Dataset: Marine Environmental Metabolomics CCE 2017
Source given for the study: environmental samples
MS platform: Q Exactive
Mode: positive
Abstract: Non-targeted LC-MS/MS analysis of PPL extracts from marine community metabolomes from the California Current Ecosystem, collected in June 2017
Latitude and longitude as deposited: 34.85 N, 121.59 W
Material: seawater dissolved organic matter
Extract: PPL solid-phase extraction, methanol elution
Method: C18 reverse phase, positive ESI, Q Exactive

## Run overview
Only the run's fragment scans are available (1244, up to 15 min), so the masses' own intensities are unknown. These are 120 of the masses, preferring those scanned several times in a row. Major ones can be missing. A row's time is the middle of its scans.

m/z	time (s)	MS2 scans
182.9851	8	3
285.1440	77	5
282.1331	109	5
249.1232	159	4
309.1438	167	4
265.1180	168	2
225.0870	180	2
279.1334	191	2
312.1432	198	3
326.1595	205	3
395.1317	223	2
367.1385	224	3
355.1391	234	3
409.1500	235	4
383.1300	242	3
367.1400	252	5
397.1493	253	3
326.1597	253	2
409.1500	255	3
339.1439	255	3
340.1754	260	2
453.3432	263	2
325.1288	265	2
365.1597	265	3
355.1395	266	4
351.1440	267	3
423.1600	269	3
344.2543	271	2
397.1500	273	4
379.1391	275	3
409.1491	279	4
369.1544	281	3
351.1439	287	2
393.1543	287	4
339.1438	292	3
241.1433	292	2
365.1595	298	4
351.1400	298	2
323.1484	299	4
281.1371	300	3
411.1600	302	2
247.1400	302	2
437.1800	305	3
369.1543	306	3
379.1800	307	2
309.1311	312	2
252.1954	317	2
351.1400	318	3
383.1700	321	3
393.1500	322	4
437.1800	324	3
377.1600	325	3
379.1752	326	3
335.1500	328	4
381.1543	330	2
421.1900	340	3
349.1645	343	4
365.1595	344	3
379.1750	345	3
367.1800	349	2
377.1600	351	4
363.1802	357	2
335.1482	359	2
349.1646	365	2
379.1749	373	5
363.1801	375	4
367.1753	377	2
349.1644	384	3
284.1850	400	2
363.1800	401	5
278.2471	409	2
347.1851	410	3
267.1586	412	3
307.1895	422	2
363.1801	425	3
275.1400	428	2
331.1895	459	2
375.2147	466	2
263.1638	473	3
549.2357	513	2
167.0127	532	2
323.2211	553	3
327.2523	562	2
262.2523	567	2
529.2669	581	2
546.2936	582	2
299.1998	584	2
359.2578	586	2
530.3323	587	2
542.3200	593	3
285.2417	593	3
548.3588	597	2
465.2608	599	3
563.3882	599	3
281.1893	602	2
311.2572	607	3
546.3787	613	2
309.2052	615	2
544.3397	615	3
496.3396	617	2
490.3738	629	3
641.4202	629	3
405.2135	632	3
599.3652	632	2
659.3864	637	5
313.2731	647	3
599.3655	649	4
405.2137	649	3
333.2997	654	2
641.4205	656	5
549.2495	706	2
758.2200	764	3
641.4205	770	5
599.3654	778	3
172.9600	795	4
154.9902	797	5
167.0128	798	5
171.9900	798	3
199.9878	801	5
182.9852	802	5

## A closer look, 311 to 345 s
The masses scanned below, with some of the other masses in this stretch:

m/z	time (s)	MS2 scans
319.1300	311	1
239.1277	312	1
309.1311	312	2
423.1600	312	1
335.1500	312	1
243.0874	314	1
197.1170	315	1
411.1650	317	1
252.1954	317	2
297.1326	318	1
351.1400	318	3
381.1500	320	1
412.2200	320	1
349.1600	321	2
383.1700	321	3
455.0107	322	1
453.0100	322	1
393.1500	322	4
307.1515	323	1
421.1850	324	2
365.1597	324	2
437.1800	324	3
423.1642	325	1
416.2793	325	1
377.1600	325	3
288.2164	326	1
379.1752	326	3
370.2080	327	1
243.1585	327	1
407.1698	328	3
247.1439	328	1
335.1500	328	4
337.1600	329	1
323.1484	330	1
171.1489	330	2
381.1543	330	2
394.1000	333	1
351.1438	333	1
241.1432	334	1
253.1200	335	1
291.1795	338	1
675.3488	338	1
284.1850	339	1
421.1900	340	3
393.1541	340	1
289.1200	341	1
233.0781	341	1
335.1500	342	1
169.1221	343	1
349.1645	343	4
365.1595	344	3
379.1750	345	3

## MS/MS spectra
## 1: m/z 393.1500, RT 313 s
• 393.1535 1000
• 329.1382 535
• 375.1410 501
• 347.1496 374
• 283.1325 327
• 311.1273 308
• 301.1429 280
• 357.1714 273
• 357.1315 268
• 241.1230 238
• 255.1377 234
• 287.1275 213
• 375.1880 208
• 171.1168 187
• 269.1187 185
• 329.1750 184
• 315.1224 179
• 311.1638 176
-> Probably not a sample metabolite as such: calcium adduct ion, CaC15H31NO6S+.

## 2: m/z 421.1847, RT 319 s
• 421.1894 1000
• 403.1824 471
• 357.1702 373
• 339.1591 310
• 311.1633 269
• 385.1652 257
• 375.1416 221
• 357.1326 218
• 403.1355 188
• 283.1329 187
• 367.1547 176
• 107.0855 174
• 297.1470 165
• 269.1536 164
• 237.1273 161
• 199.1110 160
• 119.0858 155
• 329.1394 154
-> Mass differences fit 2 H2O to 385.1652, 3 H2O to 367.1547, CH2O2 + H2O to 357.1702. Fragments with one fitting formula: 119.0858 C9H11+, 107.0855 C8H11+. No formula scored well. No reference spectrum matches.

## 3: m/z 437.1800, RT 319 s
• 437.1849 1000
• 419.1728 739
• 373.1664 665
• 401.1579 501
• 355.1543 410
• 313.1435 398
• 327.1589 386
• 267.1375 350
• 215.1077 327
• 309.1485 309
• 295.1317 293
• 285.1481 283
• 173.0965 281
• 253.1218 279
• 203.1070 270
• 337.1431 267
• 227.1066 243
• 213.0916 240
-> No formula scored well. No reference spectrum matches.

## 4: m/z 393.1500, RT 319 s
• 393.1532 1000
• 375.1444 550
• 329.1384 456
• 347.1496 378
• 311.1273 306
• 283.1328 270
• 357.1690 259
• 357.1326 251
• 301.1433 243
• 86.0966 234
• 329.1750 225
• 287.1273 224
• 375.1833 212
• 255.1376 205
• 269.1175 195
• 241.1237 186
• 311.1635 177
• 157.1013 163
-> Probably not a sample metabolite as such: calcium adduct ion, CaC15H31NO6S+.

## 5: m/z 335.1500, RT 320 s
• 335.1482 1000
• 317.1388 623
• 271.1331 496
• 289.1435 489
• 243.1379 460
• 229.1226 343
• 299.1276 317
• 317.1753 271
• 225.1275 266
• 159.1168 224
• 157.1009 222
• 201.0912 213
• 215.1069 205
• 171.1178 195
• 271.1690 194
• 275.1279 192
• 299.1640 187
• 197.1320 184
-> Ion C18H23O6+, likely [M+H]+ of C18H22O6; structure open.
Assigned peaks:
- 157.1009 C12H13+
- 159.1168 C12H15+
- 171.1178 C13H15+
- 197.1320 C15H17+
- 201.0912 C13H13O2+
- 215.1069 C14H15O2+
- 225.1275 C16H17O+
- 229.1226 C15H17O2+
- 243.1379 C16H19O2+ (C2H4O4 lost)
- 271.1331 C17H19O3+ (CH2O2 + H2O lost)
- 275.1279 C16H19O4+ (C2H4O2 lost)
- 289.1435 C17H21O4+ (CH2O2 lost)
- 299.1276 C18H19O4+ (2 H2O lost)
- 317.1388 C18H21O5+ (H2O lost)
- 335.1482 C18H23O6+ precursor

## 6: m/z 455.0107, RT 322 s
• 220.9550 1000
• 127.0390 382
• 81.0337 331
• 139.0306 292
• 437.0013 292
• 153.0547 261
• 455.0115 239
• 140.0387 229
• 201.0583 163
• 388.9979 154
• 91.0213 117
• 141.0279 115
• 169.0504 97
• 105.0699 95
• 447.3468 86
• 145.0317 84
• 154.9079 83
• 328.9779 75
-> Mass differences fit H2O to 437.0013. Fragments with one fitting formula: 153.0547 C8H9O3+, 127.0390 C6H7O3+, 105.0699 C8H9+, 81.0337 C5H5O+. No formula scored well. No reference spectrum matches.

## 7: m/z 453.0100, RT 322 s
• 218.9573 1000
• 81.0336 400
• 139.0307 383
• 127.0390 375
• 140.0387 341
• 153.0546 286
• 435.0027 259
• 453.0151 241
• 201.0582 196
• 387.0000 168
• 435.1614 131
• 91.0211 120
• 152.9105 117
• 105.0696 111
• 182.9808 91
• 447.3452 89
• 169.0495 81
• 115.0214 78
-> Fragments with one fitting formula: 153.0546 C8H9O3+, 127.0390 C6H7O3+, 105.0696 C8H9+, 81.0336 C5H5O+. No formula scored well. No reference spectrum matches.

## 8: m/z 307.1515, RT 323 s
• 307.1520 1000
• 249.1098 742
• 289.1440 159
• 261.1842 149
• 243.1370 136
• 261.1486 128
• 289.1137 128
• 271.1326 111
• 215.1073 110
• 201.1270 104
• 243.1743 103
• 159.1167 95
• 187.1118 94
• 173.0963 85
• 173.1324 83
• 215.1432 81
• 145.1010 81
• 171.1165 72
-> Ion C15H24NaO5+, likely [M+Na]+ of C15H24O5; structure open.
Assigned peaks:
- 159.1167 C12H15+
- 171.1165 C13H15+
- 173.0963 C12H13O+
- 173.1324 C13H17+
- 187.1118 C13H15O+
- 201.1270 C14H17O+
- 215.1073 C14H15O2+
- 215.1432 C15H19O+
- 249.1098 C12H18NaO4+ (C3H6O lost)
- 307.1520 C15H24NaO5+ precursor

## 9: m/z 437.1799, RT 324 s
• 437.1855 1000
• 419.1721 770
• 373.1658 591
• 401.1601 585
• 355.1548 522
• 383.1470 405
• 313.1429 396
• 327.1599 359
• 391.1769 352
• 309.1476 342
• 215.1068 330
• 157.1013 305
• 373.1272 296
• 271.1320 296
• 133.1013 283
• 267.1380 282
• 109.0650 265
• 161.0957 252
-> Mass differences fit 2 H2O to 401.1601. Fragments with one fitting formula: 157.1013 C12H13+, 109.0650 C7H9O+. No formula scored well. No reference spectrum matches.

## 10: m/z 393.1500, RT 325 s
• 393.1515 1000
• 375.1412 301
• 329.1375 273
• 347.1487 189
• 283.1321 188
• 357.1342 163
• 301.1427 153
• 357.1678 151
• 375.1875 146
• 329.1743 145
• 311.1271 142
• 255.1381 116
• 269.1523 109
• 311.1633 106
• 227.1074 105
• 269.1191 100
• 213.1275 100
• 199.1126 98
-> Probably not a sample metabolite as such: calcium adduct ion, CaC15H31NO6S+.

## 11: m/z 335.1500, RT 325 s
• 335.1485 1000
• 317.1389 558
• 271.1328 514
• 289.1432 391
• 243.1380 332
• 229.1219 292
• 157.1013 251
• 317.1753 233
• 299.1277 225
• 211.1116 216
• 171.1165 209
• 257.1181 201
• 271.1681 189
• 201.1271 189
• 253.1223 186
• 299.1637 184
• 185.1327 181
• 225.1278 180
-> Ion C18H23O6+, likely [M+H]+ of C18H22O6; structure open.
Assigned peaks:
- 157.1013 C12H13+
- 171.1165 C13H15+
- 185.1327 C14H17+
- 201.1271 C14H17O+
- 211.1116 C15H15O+
- 225.1278 C16H17O+
- 229.1219 C15H17O2+
- 243.1380 C16H19O2+ (C2H4O4 lost)
- 253.1223 C17H17O2+
- 257.1181 C16H17O3+ (C2H6O3 lost)
- 271.1328 C17H19O3+ (CH2O2 + H2O lost)
- 289.1432 C17H21O4+ (CH2O2 lost)
- 299.1277 C18H19O4+ (2 H2O lost)
- 317.1389 C18H21O5+ (H2O lost)
- 335.1485 C18H23O6+ precursor

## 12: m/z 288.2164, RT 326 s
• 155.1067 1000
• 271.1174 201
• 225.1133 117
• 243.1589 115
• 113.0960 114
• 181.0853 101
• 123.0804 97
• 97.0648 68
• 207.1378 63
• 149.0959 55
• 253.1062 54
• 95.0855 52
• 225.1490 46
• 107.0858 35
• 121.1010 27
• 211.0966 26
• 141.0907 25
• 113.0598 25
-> Mass differences fit C2H7N to 243.1589. Fragments with one fitting formula: 155.1067 C9H15O2+, 113.0960 C7H13O+, 97.0648 C6H9O+, 95.0855 C7H11+. Candidate ion formulas, none certain: C15H30NO4+ 0.27. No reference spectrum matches.

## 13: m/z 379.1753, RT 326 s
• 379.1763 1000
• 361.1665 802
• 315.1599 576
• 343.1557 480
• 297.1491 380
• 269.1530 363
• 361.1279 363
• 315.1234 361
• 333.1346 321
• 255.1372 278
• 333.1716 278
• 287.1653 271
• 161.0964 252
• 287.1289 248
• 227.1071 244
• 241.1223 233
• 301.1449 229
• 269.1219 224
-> Ion C20H27O7+, likely [M+H]+ of C20H26O7; structure open.
Assigned peaks:
- 161.0964 C11H13O+
- 227.1071 C15H15O2+
- 241.1223 C16H17O2+
- 255.1372 C17H19O2+
- 269.1530 C18H21O2+
- 287.1289 C17H19O4+ (C3H8O3 lost)
- 287.1653 C18H23O3+ (C2H4O4 lost)
- 297.1491 C19H21O3+
- 315.1234 C18H19O5+
- 315.1599 C19H23O4+ (CH2O2 + H2O lost)
- 333.1346 C18H21O6+ (C2H6O lost)
- 379.1763 C20H27O7+ precursor

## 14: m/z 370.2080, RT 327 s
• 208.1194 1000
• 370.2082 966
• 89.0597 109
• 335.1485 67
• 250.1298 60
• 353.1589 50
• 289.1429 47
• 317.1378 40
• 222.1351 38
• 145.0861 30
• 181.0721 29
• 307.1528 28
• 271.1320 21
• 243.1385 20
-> Fragments with one fitting formula: 89.0597 C4H9O2+. No formula scored well. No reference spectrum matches.

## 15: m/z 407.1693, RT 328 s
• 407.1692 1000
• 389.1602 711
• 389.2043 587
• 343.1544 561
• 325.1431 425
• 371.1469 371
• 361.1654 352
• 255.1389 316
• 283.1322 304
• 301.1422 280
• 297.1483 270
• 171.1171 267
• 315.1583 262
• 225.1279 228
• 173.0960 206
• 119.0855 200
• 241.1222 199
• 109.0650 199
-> Ion C21H27O8+, likely [M+H]+ of C21H26O8; structure open.
Assigned peaks:
- 109.0650 C7H9O+
- 119.0855 C9H11+
- 171.1171 C13H15+
- 173.0960 C12H13O+
- 225.1279 C16H17O+
- 241.1222 C16H17O2+
- 255.1389 C17H19O2+
- 283.1322 C18H19O3+
- 297.1483 C19H21O3+
- 301.1422 C18H21O4+
- 315.1583 C19H23O4+ (C2H4O4 lost)
- 325.1431 C20H21O4+
- 343.1544 C20H23O5+ (CH2O2 + H2O lost)
- 361.1654 C20H25O6+ (CH2O2 lost)
- 389.1602 C21H25O7+ (H2O lost)
- 407.1692 C21H27O8+ precursor

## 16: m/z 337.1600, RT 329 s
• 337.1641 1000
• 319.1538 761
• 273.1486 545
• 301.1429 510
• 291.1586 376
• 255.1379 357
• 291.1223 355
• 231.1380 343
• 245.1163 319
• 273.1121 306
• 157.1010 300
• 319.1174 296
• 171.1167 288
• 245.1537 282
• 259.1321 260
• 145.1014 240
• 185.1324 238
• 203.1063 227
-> Probably not a sample metabolite as such: calcium adduct ion, CaC13H31NO4S+.

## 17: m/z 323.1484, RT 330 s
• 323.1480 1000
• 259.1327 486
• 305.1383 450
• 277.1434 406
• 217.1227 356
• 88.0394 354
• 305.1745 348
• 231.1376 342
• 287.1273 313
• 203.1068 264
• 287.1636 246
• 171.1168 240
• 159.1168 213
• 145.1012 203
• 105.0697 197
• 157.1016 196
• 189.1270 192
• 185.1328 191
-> Ion C17H23O6+, likely [M+H]+ of C17H22O6; structure open.
Assigned peaks:
- 105.0697 C8H9+
- 157.1016 C12H13+
- 159.1168 C12H15+
- 171.1168 C13H15+
- 185.1328 C14H17+
- 189.1270 C13H17O+
- 203.1068 C13H15O2+
- 217.1227 C14H17O2+
- 231.1376 C15H19O2+ (C2H4O4 lost)
- 259.1327 C16H19O3+ (CH2O2 + H2O lost)
- 277.1434 C16H21O4+ (CH2O2 lost)
- 287.1273 C17H19O4+ (2 H2O lost)
- 305.1383 C17H21O5+ (H2O lost)
- 323.1480 C17H23O6+ precursor

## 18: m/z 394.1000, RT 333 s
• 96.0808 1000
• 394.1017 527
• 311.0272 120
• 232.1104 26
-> Fragments with one fitting formula: 96.0808 C6H10N+. Candidate ion formulas, none certain: C19H19F2NO4P+ 0.14; C13H21N3O9P+ 0.12. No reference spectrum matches.

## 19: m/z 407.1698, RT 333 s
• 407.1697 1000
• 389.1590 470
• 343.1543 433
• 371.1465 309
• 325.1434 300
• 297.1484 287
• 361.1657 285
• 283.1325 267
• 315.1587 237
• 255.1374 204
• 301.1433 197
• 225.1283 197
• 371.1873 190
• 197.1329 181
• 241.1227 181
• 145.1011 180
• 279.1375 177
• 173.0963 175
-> Ion C21H27O8+, likely [M+H]+ of C21H26O8; structure open.
Assigned peaks:
- 173.0963 C12H13O+
- 197.1329 C15H17+
- 225.1283 C16H17O+
- 241.1227 C16H17O2+
- 255.1374 C17H19O2+
- 279.1375 C19H19O2+
- 283.1325 C18H19O3+
- 297.1484 C19H21O3+
- 301.1433 C18H21O4+
- 315.1587 C19H23O4+ (C2H4O4 lost)
- 325.1434 C20H21O4+
- 343.1543 C20H23O5+ (CH2O2 + H2O lost)
- 361.1657 C20H25O6+ (CH2O2 lost)
- 389.1590 C21H25O7+ (H2O lost)
- 407.1697 C21H27O8+ precursor

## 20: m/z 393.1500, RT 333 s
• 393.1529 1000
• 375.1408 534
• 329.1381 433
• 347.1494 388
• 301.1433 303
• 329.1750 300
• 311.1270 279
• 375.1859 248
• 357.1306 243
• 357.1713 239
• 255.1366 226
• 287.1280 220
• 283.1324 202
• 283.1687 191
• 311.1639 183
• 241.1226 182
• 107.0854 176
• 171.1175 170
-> Probably not a sample metabolite as such: calcium adduct ion, CaC15H31NO6S+.

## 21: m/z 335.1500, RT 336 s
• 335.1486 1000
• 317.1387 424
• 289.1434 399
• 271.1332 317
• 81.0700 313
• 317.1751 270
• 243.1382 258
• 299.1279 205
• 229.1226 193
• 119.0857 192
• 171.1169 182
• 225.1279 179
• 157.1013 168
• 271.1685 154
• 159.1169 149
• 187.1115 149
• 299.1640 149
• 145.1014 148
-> Ion C18H23O6+, likely [M+H]+ of C18H22O6; structure open.
Assigned peaks:
- 81.0700 C6H9+
- 119.0857 C9H11+
- 157.1013 C12H13+
- 159.1169 C12H15+
- 171.1169 C13H15+
- 187.1115 C13H15O+
- 225.1279 C16H17O+
- 229.1226 C15H17O2+
- 243.1382 C16H19O2+ (C2H4O4 lost)
- 271.1332 C17H19O3+ (CH2O2 + H2O lost)
- 289.1434 C17H21O4+ (CH2O2 lost)
- 299.1279 C18H19O4+ (2 H2O lost)
- 317.1387 C18H21O5+ (H2O lost)
- 335.1486 C18H23O6+ precursor

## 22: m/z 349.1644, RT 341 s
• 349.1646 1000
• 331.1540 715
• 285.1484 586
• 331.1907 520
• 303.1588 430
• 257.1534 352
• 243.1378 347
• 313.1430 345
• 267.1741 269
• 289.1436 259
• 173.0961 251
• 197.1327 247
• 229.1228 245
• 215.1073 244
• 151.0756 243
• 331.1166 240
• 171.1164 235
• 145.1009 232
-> Ion C19H25O6+, likely [M+H]+ of C19H24O6; structure open.
Assigned peaks:
- 151.0756 C9H11O2+
- 171.1164 C13H15+
- 173.0961 C12H13O+
- 197.1327 C15H17+
- 215.1073 C14H15O2+
- 229.1228 C15H17O2+
- 243.1378 C16H19O2+
- 257.1534 C17H21O2+ (C2H4O4 lost)
- 285.1484 C18H21O3+ (CH2O2 + H2O lost)
- 289.1436 C17H21O4+ (C2H4O2 lost)
- 303.1588 C18H23O4+ (CH2O2 lost)
- 313.1430 C19H21O4+ (2 H2O lost)
- 331.1540 C19H23O5+ (H2O lost)
- 349.1646 C19H25O6+ precursor

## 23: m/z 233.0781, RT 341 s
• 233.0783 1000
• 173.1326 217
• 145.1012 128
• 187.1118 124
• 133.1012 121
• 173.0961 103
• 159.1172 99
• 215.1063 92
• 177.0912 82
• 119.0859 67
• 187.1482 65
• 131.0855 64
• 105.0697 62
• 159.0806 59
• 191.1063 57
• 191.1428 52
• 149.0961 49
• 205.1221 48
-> Ion C11H14NaO4+, likely [M+Na]+ of C11H14O4; structure open.

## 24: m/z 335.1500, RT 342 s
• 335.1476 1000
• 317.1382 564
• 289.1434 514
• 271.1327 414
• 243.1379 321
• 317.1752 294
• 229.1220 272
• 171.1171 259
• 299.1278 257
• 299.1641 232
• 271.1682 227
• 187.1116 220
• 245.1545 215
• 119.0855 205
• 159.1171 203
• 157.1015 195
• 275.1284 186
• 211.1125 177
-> Ion C18H23O6+, likely [M+H]+ of C18H22O6; structure open.
Assigned peaks:
- 119.0855 C9H11+
- 157.1015 C12H13+
- 159.1171 C12H15+
- 171.1171 C13H15+
- 187.1116 C13H15O+
- 211.1125 C15H15O+
- 229.1220 C15H17O2+
- 243.1379 C16H19O2+ (C2H4O4 lost)
- 245.1545 C16H21O2+ (C2H2O4 lost)
- 271.1327 C17H19O3+ (CH2O2 + H2O lost)
- 275.1284 C16H19O4+ (C2H4O2 lost)
- 289.1434 C17H21O4+ (CH2O2 lost)
- 299.1278 C18H19O4+ (2 H2O lost)
- 317.1382 C18H21O5+ (H2O lost)
- 335.1476 C18H23O6+ precursor

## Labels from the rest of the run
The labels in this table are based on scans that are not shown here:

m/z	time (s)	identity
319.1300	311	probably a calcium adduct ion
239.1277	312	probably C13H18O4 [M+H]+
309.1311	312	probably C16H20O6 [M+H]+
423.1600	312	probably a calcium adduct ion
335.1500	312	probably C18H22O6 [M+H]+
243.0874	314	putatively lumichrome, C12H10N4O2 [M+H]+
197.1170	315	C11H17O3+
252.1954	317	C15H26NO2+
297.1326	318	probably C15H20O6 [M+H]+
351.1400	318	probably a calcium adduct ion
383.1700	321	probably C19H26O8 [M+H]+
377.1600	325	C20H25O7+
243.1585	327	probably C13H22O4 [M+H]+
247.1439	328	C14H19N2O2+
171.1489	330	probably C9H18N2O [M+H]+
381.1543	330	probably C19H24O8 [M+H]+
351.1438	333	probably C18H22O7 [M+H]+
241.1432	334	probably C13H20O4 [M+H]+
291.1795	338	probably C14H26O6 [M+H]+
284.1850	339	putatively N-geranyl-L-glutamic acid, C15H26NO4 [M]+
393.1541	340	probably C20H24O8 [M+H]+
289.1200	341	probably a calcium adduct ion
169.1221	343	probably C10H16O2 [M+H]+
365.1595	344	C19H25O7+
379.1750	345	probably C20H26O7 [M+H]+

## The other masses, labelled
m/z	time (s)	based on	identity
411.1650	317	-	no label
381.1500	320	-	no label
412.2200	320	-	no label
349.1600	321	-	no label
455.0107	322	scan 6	no label
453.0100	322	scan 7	no label
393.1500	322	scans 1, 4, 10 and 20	probably a calcium adduct ion
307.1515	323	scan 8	probably C15H24O5 [M+Na]+
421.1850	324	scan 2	no label
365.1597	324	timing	probably [M+H-H2O]+ of the molecule that gives 383.1700 (C19H26O8)
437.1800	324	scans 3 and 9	no label
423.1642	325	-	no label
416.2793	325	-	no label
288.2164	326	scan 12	no label
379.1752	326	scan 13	probably C20H26O7 [M+H]+
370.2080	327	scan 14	no label
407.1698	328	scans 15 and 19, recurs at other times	probably C21H26O8 [M+H]+ (perhaps background, or a peak's tail)
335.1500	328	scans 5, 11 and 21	probably C18H22O6 [M+H]+
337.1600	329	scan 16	probably a calcium adduct ion
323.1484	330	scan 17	probably C17H22O6 [M+H]+
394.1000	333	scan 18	no label
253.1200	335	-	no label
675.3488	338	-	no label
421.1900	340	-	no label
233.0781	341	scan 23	probably C11H14O4 [M+Na]+
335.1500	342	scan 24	probably C18H22O6 [M+H]+
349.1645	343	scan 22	probably C19H24O6 [M+H]+

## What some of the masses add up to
- At 321 s, 2 masses probably come from one molecule, C19H26O8: 383.1700 [M+H]+ and 365.1597 [M+H-H2O]+.